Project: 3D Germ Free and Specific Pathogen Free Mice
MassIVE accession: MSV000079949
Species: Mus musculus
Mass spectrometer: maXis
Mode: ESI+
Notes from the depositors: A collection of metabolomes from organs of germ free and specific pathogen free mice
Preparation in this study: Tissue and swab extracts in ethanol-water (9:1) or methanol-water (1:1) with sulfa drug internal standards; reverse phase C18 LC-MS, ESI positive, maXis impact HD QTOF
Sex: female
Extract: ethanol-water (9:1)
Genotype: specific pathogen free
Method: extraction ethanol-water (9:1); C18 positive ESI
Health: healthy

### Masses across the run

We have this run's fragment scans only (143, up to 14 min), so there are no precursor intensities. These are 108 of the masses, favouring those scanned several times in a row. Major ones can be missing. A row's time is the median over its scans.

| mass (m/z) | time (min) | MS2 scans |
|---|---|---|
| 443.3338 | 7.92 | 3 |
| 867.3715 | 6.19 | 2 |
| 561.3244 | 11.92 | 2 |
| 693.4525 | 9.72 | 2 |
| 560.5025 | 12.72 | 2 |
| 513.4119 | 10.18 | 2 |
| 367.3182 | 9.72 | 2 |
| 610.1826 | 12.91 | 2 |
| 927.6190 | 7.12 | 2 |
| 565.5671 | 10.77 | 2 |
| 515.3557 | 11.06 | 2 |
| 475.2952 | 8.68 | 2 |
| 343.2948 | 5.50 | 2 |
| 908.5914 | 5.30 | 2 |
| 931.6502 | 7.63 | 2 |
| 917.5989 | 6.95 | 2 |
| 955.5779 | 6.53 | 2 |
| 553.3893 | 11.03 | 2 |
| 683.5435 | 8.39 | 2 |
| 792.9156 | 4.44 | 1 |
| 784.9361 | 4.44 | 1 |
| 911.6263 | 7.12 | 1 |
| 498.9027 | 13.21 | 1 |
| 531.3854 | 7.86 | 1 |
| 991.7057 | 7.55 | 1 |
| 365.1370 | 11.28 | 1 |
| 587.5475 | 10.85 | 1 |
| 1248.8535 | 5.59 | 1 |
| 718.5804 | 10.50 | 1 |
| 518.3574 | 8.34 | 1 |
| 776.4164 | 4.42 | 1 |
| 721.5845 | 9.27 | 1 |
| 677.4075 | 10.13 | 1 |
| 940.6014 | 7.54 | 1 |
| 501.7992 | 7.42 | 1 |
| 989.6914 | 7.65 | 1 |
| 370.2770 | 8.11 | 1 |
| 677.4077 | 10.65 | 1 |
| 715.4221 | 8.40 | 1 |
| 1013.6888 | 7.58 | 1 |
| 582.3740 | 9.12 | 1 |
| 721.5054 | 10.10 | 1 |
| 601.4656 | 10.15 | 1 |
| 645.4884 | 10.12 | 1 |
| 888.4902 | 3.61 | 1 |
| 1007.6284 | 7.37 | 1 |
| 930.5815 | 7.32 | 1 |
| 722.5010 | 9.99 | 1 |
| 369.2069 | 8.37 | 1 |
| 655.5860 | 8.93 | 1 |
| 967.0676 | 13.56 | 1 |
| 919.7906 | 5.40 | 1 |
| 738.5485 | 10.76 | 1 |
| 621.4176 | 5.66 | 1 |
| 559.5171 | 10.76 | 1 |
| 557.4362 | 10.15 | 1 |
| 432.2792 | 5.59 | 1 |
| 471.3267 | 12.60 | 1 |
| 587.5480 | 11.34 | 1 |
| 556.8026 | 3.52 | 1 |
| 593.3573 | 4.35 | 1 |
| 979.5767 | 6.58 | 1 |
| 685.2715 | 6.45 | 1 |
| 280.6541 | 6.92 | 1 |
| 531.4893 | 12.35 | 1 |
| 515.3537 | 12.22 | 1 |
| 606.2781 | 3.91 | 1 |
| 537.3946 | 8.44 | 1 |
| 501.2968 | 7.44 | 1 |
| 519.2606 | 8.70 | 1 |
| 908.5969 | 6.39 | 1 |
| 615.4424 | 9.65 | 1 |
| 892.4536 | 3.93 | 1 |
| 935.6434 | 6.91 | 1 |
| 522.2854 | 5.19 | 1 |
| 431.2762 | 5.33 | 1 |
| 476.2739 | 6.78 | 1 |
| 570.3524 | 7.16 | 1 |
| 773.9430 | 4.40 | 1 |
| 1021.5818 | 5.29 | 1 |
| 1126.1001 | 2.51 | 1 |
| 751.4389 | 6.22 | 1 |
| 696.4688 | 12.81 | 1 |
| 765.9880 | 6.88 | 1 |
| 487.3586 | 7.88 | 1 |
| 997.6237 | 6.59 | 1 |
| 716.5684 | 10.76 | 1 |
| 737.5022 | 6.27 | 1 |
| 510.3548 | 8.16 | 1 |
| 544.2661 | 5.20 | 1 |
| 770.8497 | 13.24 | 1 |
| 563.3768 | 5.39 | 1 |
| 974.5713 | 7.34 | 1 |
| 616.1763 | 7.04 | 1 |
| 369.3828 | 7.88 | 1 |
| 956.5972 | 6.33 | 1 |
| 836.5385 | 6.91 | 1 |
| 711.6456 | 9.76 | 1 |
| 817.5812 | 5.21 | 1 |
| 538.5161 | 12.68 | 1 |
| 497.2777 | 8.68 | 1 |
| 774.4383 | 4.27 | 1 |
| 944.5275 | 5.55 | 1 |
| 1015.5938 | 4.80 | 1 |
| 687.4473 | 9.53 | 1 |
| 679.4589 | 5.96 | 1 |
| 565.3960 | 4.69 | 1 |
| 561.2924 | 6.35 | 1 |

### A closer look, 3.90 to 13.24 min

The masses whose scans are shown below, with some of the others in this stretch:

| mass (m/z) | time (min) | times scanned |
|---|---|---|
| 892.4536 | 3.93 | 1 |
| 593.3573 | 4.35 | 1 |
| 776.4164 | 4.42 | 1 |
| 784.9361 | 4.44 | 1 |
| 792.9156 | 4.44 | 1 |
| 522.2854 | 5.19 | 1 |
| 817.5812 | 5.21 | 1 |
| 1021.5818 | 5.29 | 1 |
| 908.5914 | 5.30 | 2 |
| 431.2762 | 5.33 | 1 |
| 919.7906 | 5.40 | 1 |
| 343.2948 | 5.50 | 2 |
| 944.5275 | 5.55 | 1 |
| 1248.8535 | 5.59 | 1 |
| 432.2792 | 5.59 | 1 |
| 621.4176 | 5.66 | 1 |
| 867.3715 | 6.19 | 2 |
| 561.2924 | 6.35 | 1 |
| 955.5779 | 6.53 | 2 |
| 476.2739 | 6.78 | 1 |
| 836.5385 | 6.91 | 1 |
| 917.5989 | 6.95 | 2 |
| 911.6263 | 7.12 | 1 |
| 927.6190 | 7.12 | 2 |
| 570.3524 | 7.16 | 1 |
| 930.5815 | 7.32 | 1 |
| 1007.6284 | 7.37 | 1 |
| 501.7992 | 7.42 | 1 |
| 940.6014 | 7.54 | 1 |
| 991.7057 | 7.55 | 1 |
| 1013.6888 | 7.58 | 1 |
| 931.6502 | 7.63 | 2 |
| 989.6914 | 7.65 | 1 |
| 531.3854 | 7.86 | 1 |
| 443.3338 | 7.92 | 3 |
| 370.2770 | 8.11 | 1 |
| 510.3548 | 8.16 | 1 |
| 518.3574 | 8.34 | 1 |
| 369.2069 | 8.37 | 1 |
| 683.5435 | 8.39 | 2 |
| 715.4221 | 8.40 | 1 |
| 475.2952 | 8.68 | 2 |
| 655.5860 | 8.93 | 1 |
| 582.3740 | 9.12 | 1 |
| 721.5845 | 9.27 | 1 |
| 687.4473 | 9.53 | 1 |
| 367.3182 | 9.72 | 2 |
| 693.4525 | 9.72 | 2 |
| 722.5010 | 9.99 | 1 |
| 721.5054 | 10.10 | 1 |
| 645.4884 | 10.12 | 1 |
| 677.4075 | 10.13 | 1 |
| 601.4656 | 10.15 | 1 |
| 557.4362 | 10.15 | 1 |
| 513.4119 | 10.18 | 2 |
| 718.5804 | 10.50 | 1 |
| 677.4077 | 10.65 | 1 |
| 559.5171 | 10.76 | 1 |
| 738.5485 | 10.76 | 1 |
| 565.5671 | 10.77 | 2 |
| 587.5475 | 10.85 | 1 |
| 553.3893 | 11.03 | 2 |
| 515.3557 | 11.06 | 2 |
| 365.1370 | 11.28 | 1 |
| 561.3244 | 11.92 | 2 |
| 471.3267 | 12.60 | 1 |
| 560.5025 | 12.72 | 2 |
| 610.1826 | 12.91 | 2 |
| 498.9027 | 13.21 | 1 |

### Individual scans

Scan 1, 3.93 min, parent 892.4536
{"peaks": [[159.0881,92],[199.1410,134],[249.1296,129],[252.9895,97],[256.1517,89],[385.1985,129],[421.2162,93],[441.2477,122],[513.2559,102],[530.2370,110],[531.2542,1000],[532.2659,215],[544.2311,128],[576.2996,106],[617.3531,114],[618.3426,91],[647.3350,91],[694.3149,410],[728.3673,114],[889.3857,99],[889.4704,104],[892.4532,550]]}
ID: Tentative composition C44H62N9O11+.
Peak formulas, by exact mass: 159.0881 C5H11N4O2+; 249.1296 C7H17N6O4+; 694.3149 C29H44N9O11+; 892.4532 C44H62N9O11+ (precursor)
Possible structures for C44H61N9O11 [M+H]+ (probability): CC(C)C(N)C(=O)NC(C(=O)NC(Cc1ccc(O)cc1)C(=O)N1CCCC1C(=O)NC(Cc1c[nH]c2ccccc12)C(=O)NC(C(=O)NC(CCC(N)=O)C(=O)O)C(C)O)C(C)C, p=38%; something else, p=62%

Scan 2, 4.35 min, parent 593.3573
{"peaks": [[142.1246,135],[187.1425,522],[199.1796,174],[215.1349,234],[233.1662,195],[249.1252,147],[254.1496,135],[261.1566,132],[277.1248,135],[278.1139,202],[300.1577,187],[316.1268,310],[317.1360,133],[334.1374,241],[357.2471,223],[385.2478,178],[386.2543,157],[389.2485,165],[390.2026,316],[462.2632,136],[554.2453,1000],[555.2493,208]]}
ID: No annotation.

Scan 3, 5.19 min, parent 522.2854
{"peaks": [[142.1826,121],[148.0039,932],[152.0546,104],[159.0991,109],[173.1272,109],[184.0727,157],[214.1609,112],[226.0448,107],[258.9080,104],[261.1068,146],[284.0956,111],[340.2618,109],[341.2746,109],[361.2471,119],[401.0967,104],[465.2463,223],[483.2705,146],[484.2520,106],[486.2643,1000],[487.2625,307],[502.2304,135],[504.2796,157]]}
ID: [M+Na]+ of C26H45NO6S; a weak lead is Taurodeoxycholic acid, CC(CCC(=O)NCCS(=O)(=O)O)C1CCC2C3CCC4CC(O)CCC4(C)C3CC(O)C12C or something close to it. Class: Steroids and steroid derivatives.
Peak formulas, by exact mass: 152.0546 C4H10NO5+; 284.0956 C13H18NO4S+
Possible structures for C26H45NO6S [M+Na]+ (probability): Taurodeoxycholic acid, CC(CCC(=O)NCCS(=O)(=O)O)C1CCC2C3CCC4CC(O)CCC4(C)C3CC(O)C12C, p=26%; Taurochenodeoxycholic acid, CC(CCC(=O)NCCS(=O)(=O)O)C1CCC2C3C(O)CC4CC(O)CCC4(C)C3CCC12C, p=4%; something else, p=70%

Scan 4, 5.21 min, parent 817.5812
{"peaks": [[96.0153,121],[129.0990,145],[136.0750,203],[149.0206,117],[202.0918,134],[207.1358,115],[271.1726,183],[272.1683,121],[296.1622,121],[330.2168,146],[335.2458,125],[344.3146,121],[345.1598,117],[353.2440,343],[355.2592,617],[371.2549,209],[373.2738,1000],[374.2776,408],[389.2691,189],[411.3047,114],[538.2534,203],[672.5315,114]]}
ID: Ion formula C48H81O10+; adduct and structure open. A better scan would help confirm this. Some main peaks are unassigned, so the spectrum may be mixed.

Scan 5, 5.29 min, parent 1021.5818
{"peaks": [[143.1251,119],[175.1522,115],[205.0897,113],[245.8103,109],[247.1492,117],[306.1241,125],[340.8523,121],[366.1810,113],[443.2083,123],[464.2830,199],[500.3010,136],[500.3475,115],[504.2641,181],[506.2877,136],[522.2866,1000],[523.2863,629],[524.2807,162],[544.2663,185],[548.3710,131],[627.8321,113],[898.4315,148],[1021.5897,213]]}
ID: Ion formula C52H90N2NaO12S2+; adduct and structure open. A better scan would help confirm this. Some main peaks are unassigned, so the spectrum may be mixed.

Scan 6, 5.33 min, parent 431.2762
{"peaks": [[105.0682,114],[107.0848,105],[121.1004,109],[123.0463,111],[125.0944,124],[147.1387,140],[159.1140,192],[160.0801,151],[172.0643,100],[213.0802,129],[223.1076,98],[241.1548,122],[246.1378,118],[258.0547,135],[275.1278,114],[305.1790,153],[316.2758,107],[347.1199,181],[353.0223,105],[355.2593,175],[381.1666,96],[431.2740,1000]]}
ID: Tentative composition C24H40NaO5+.

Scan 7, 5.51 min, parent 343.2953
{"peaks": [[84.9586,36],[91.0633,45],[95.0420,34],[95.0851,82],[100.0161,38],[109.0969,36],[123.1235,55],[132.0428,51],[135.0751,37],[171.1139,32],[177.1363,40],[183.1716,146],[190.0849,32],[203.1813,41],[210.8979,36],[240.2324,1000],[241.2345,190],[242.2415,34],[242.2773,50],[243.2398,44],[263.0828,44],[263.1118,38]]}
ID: Ion formula C19H39N2O3+; adduct and structure open. A better scan would help confirm this.
Peak formulas, by exact mass: 95.0851 C7H11+; 240.2324 C15H30NO+

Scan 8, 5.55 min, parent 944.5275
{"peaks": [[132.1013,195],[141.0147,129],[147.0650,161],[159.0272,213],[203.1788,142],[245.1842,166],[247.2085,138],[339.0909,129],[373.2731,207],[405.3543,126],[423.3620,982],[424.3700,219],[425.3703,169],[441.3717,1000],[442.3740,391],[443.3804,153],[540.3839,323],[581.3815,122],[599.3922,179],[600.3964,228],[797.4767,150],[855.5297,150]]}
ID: Not annotated.

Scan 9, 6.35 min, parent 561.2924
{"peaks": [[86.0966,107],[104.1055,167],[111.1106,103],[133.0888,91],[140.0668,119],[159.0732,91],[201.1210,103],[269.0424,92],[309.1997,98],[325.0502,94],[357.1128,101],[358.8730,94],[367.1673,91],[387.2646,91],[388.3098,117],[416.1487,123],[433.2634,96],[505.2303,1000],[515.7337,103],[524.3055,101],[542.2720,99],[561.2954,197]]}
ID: Neutral losses: C4H8 to 505.2303. Fragments with one fitting formula: 86.0966 C5H12N+.

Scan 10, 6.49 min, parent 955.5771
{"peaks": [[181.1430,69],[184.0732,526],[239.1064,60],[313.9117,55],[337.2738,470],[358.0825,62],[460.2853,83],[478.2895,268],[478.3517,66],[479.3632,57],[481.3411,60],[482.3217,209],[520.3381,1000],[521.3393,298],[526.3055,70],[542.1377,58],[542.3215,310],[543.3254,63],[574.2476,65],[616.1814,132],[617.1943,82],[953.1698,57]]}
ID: Tentative composition C46H89N2O14P2+. A better scan would help confirm this.
Peak formulas, by exact mass: 184.0732 C5H15NO4P+; 337.2738 C21H37O3+; 460.2853 C30H38NO3+; 478.3517 C28H48NO5+; 526.3055 C24H50NO7P2+

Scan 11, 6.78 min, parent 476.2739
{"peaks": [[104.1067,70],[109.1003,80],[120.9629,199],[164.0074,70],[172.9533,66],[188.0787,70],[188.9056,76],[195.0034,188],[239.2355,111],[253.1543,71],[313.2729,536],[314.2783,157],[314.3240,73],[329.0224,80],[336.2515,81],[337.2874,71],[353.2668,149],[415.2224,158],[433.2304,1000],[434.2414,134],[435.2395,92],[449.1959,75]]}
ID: Likely the lipid LPE 16:0 (C21H44NO7P, [M+Na]+).
Peak formulas, by exact mass: 104.1067 C5H14NO+; 109.1003 C8H13+; 164.0074 C2H8NNaO4P+; 195.0034 C3H9NaO6P+; 239.2355 C16H31O+; 313.2729 C19H37O3+; 337.2874 C18H42O3P+; 353.2668 C19H38NaO4+; 415.2224 C19H37NaO6P+ (C2H7NO lost); 433.2304 C19H39NaO7P+ (C2H5N lost)

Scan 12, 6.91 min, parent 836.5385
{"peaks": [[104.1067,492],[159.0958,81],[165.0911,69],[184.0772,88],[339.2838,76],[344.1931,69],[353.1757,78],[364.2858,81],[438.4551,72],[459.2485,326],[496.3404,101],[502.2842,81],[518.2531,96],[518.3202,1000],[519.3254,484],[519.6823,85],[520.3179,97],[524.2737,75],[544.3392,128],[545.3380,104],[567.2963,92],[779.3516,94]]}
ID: A weak lead: PC 38:7;O2, C46H78NO10P, [M+H]+. A better scan would help confirm this.
Peak formulas, by exact mass: 104.1067 C5H14NO+; 165.0911 C10H13O2+; 353.1757 C22H25O4+; 364.2858 C22H38NO3+; 459.2485 C23H40O7P+; 518.2531 C24H41NO9P+; 520.3179 C29H47NO5P+; 544.3392 C28H51NO7P+; 545.3380 C32H50O5P+

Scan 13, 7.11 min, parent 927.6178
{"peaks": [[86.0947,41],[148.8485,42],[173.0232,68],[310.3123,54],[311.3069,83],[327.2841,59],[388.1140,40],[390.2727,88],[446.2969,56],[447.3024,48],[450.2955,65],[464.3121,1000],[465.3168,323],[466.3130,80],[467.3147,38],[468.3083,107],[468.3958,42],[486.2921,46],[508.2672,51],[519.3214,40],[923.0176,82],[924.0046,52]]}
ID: Tentative composition C46H93N2O12P2+. This ion alone may not settle the call.
Peak formulas, by exact mass: 310.3123 C20H40NO+; 311.3069 C19H39N2O+; 450.2955 C22H45NO6P+; 464.3121 C23H47NO6P+

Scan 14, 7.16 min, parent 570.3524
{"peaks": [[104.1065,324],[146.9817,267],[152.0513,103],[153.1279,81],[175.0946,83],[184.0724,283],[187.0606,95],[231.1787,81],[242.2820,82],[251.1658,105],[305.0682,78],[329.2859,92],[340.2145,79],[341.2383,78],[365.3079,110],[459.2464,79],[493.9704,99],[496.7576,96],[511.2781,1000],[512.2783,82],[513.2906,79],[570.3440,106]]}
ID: Likely the lipid LPC 20:2 (C28H54NO7P, [M+Na]+).
Peak formulas, by exact mass: 104.1065 C5H14NO+; 146.9817 C2H5NaO4P+; 153.1279 C10H17O+; 329.2859 C23H37O+; 365.3079 C26H39N+•; 459.2464 C21H41NaO7P+; 511.2781 C25H45NaO7P+ (C3H9N lost)

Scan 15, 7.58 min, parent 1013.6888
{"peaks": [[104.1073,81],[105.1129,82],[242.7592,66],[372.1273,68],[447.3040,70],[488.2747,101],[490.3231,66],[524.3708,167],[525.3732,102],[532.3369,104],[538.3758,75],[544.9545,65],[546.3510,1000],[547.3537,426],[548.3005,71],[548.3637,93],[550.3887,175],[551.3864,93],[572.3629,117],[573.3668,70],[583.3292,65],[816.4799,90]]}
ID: Fragments with one fitting formula: 105.1129 C3H13N4+, 104.1073 C5H14NO+.

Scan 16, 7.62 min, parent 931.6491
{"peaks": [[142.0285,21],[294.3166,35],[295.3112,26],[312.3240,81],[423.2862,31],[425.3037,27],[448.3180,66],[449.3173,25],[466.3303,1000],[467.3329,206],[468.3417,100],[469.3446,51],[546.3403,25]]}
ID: Tentative composition C46H97N2O12P2+.
Peak formulas, by exact mass: 448.3180 C23H47NO5P+

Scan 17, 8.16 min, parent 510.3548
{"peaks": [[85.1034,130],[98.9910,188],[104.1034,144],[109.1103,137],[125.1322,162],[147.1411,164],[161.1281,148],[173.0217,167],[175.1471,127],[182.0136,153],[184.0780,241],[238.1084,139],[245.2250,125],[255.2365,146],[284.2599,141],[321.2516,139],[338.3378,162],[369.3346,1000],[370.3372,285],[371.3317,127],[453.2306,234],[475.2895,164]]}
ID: Tentative composition C25H53NO7P+.

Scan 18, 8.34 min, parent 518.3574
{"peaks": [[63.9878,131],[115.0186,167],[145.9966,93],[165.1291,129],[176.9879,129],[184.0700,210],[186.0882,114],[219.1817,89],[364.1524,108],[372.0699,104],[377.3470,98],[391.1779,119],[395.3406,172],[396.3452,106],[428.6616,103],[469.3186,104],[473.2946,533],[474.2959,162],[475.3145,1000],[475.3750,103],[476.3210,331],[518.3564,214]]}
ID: Ion formula C25H54NNaO6P+; adduct and structure open. A better scan would help confirm this.

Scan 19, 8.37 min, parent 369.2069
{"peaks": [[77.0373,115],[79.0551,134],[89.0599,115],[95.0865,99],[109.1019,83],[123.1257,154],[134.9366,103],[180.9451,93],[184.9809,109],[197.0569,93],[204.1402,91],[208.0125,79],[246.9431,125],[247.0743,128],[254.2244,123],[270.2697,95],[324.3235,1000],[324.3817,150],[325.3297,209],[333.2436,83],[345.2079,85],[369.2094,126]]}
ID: Fragments with one fitting formula: 109.1019 C8H13+, 89.0599 C4H9O2+, 79.0551 C6H7+.

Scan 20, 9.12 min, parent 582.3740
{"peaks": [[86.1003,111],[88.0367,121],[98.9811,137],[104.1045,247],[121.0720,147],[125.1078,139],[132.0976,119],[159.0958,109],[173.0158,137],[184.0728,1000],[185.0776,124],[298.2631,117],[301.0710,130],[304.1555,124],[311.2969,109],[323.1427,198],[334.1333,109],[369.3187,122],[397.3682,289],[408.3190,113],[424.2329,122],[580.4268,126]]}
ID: Tentative composition C28H57NO9P+. A better scan would help confirm this.

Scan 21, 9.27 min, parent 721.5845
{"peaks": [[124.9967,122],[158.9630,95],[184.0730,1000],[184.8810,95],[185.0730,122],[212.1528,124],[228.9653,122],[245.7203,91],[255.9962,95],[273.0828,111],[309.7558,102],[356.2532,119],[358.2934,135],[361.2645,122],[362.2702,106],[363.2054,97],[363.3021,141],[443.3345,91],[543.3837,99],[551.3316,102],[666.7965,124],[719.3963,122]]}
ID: Tentative composition C39H82N2O7P+.
Peak formulas, by exact mass: 184.0730 C5H15NO4P+; 358.2934 C20H40NO4+; 362.2702 C22H36NO3+

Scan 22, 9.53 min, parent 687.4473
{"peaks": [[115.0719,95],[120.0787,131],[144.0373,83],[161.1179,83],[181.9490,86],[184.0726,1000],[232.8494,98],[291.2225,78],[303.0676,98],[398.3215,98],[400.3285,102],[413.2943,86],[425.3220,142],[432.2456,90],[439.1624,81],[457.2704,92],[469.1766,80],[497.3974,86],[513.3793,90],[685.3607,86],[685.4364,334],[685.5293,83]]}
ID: Fragments with one fitting formula: 161.1179 C8H17O3+.

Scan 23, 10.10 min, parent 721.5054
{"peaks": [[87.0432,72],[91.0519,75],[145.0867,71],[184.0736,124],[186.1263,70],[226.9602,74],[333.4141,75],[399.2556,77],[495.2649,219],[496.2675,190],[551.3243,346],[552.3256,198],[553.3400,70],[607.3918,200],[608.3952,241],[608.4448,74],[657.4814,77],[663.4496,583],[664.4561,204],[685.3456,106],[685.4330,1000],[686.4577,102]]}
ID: Tentative composition C44H70N2O4P+. This ion alone may not settle the call.

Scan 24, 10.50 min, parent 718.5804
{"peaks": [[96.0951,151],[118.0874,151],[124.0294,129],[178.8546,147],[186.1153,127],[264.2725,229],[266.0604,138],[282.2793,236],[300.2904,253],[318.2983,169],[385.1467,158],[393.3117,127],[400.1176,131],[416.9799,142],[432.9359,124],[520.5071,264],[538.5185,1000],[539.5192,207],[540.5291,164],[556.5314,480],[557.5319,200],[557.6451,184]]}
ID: Likely the lipid HexCer 34:0;O3 (C40H79NO9, [M+H]+).

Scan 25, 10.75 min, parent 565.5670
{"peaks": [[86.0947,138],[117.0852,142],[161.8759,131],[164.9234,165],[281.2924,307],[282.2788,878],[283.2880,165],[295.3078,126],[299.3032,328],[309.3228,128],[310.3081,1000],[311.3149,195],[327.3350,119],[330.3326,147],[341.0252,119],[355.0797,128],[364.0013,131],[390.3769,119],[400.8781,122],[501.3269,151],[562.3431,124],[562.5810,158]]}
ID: Tentative composition C36H73N2O2+. Some main peaks are unassigned, so the spectrum may be mixed.

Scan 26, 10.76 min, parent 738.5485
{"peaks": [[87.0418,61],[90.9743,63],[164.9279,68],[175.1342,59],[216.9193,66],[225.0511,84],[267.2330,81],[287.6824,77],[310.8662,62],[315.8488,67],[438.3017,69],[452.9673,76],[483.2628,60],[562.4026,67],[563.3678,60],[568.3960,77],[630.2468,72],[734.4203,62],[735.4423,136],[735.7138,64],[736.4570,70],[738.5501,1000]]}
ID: Ion formula C40H77NNaO9+; adduct and structure open. This ion alone may not settle the call.

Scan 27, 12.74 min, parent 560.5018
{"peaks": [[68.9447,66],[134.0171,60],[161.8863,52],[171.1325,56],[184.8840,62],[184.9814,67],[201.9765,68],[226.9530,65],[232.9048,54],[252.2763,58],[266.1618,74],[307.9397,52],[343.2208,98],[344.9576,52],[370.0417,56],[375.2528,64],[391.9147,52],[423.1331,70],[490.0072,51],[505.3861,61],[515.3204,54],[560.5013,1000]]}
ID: Ion formula C34H67NNaO3+; adduct and structure open. This ion alone may not settle the call.

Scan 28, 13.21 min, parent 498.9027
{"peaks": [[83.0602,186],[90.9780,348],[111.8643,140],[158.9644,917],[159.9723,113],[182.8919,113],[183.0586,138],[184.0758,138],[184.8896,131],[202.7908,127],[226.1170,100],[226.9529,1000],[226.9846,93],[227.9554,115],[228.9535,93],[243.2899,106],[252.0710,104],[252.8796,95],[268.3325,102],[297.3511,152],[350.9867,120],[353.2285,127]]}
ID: Likely salt cluster ion.

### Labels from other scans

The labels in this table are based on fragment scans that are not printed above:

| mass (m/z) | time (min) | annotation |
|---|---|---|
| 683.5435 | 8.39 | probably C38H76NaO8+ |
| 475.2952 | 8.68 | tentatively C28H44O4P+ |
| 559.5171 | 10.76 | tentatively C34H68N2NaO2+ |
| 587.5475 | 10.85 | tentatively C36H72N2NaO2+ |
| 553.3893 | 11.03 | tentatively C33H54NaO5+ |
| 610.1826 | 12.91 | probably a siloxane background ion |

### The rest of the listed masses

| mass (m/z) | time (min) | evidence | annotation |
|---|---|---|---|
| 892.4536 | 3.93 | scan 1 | tentatively C44H62N9O11+ |
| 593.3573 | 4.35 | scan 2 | not assigned |
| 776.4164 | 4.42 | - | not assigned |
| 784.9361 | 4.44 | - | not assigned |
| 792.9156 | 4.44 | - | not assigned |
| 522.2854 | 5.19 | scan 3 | tentatively Taurodeoxycholic acid or an isomer, C26H45NO6S [M+Na]+ |
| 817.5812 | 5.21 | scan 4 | probably C48H81O10+ (the spectrum may be mixed) |
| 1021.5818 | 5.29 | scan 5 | probably C52H90N2NaO12S2+ (the spectrum may be mixed) |
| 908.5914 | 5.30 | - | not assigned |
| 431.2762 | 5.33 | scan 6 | tentatively C24H40NaO5+ |
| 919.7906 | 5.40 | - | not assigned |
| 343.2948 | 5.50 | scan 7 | probably C19H39N2O3+ |
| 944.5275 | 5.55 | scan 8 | not assigned |
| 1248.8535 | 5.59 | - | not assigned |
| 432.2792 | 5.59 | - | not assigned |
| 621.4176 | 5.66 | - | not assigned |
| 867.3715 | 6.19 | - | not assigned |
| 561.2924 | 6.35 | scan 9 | not assigned |
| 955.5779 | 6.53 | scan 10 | tentatively C46H89N2O14P2+ |
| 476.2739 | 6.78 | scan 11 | likely LPE 16:0, C21H44NO7P [M+Na]+ |
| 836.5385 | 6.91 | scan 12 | tentatively PC 38:7;O2, C46H78NO10P [M+H]+ |
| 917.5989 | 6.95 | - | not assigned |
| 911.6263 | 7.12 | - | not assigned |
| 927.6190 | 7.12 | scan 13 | tentatively C46H93N2O12P2+ |
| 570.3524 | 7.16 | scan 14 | likely LPC 20:2, C28H54NO7P [M+Na]+ |
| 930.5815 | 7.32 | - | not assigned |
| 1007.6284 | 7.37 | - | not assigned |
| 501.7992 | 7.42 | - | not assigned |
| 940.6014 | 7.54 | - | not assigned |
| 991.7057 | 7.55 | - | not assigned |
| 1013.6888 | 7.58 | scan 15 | not assigned |
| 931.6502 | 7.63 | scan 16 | tentatively C46H97N2O12P2+ |
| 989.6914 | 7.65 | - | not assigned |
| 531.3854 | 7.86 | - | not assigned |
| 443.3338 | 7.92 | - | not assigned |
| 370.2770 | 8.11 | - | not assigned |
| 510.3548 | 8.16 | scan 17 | tentatively C25H53NO7P+ |
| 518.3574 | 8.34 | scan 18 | probably C25H54NNaO6P+ |
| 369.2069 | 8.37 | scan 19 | not assigned |
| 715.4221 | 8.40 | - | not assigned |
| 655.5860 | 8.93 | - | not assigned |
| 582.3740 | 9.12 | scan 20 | tentatively C28H57NO9P+ |
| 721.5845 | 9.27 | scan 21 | tentatively C39H82N2O7P+ |
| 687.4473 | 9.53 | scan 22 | not assigned |
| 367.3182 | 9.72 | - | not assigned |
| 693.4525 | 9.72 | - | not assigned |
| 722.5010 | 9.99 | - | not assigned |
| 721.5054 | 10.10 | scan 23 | tentatively C44H70N2O4P+ |
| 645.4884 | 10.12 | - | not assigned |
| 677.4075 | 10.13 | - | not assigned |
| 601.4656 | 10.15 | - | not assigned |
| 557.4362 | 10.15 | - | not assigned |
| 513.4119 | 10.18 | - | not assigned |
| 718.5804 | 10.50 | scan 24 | likely HexCer 34:0;O3, C40H79NO9 [M+H]+ |
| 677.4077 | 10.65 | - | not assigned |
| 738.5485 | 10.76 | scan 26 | probably C40H77NNaO9+ |
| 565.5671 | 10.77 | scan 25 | tentatively C36H73N2O2+ (the spectrum may be mixed) |
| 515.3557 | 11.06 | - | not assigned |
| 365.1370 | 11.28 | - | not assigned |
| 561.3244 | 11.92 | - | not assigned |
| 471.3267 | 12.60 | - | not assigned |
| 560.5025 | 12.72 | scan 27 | probably C34H67NNaO3+ |
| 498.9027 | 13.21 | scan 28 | probably a salt cluster ion |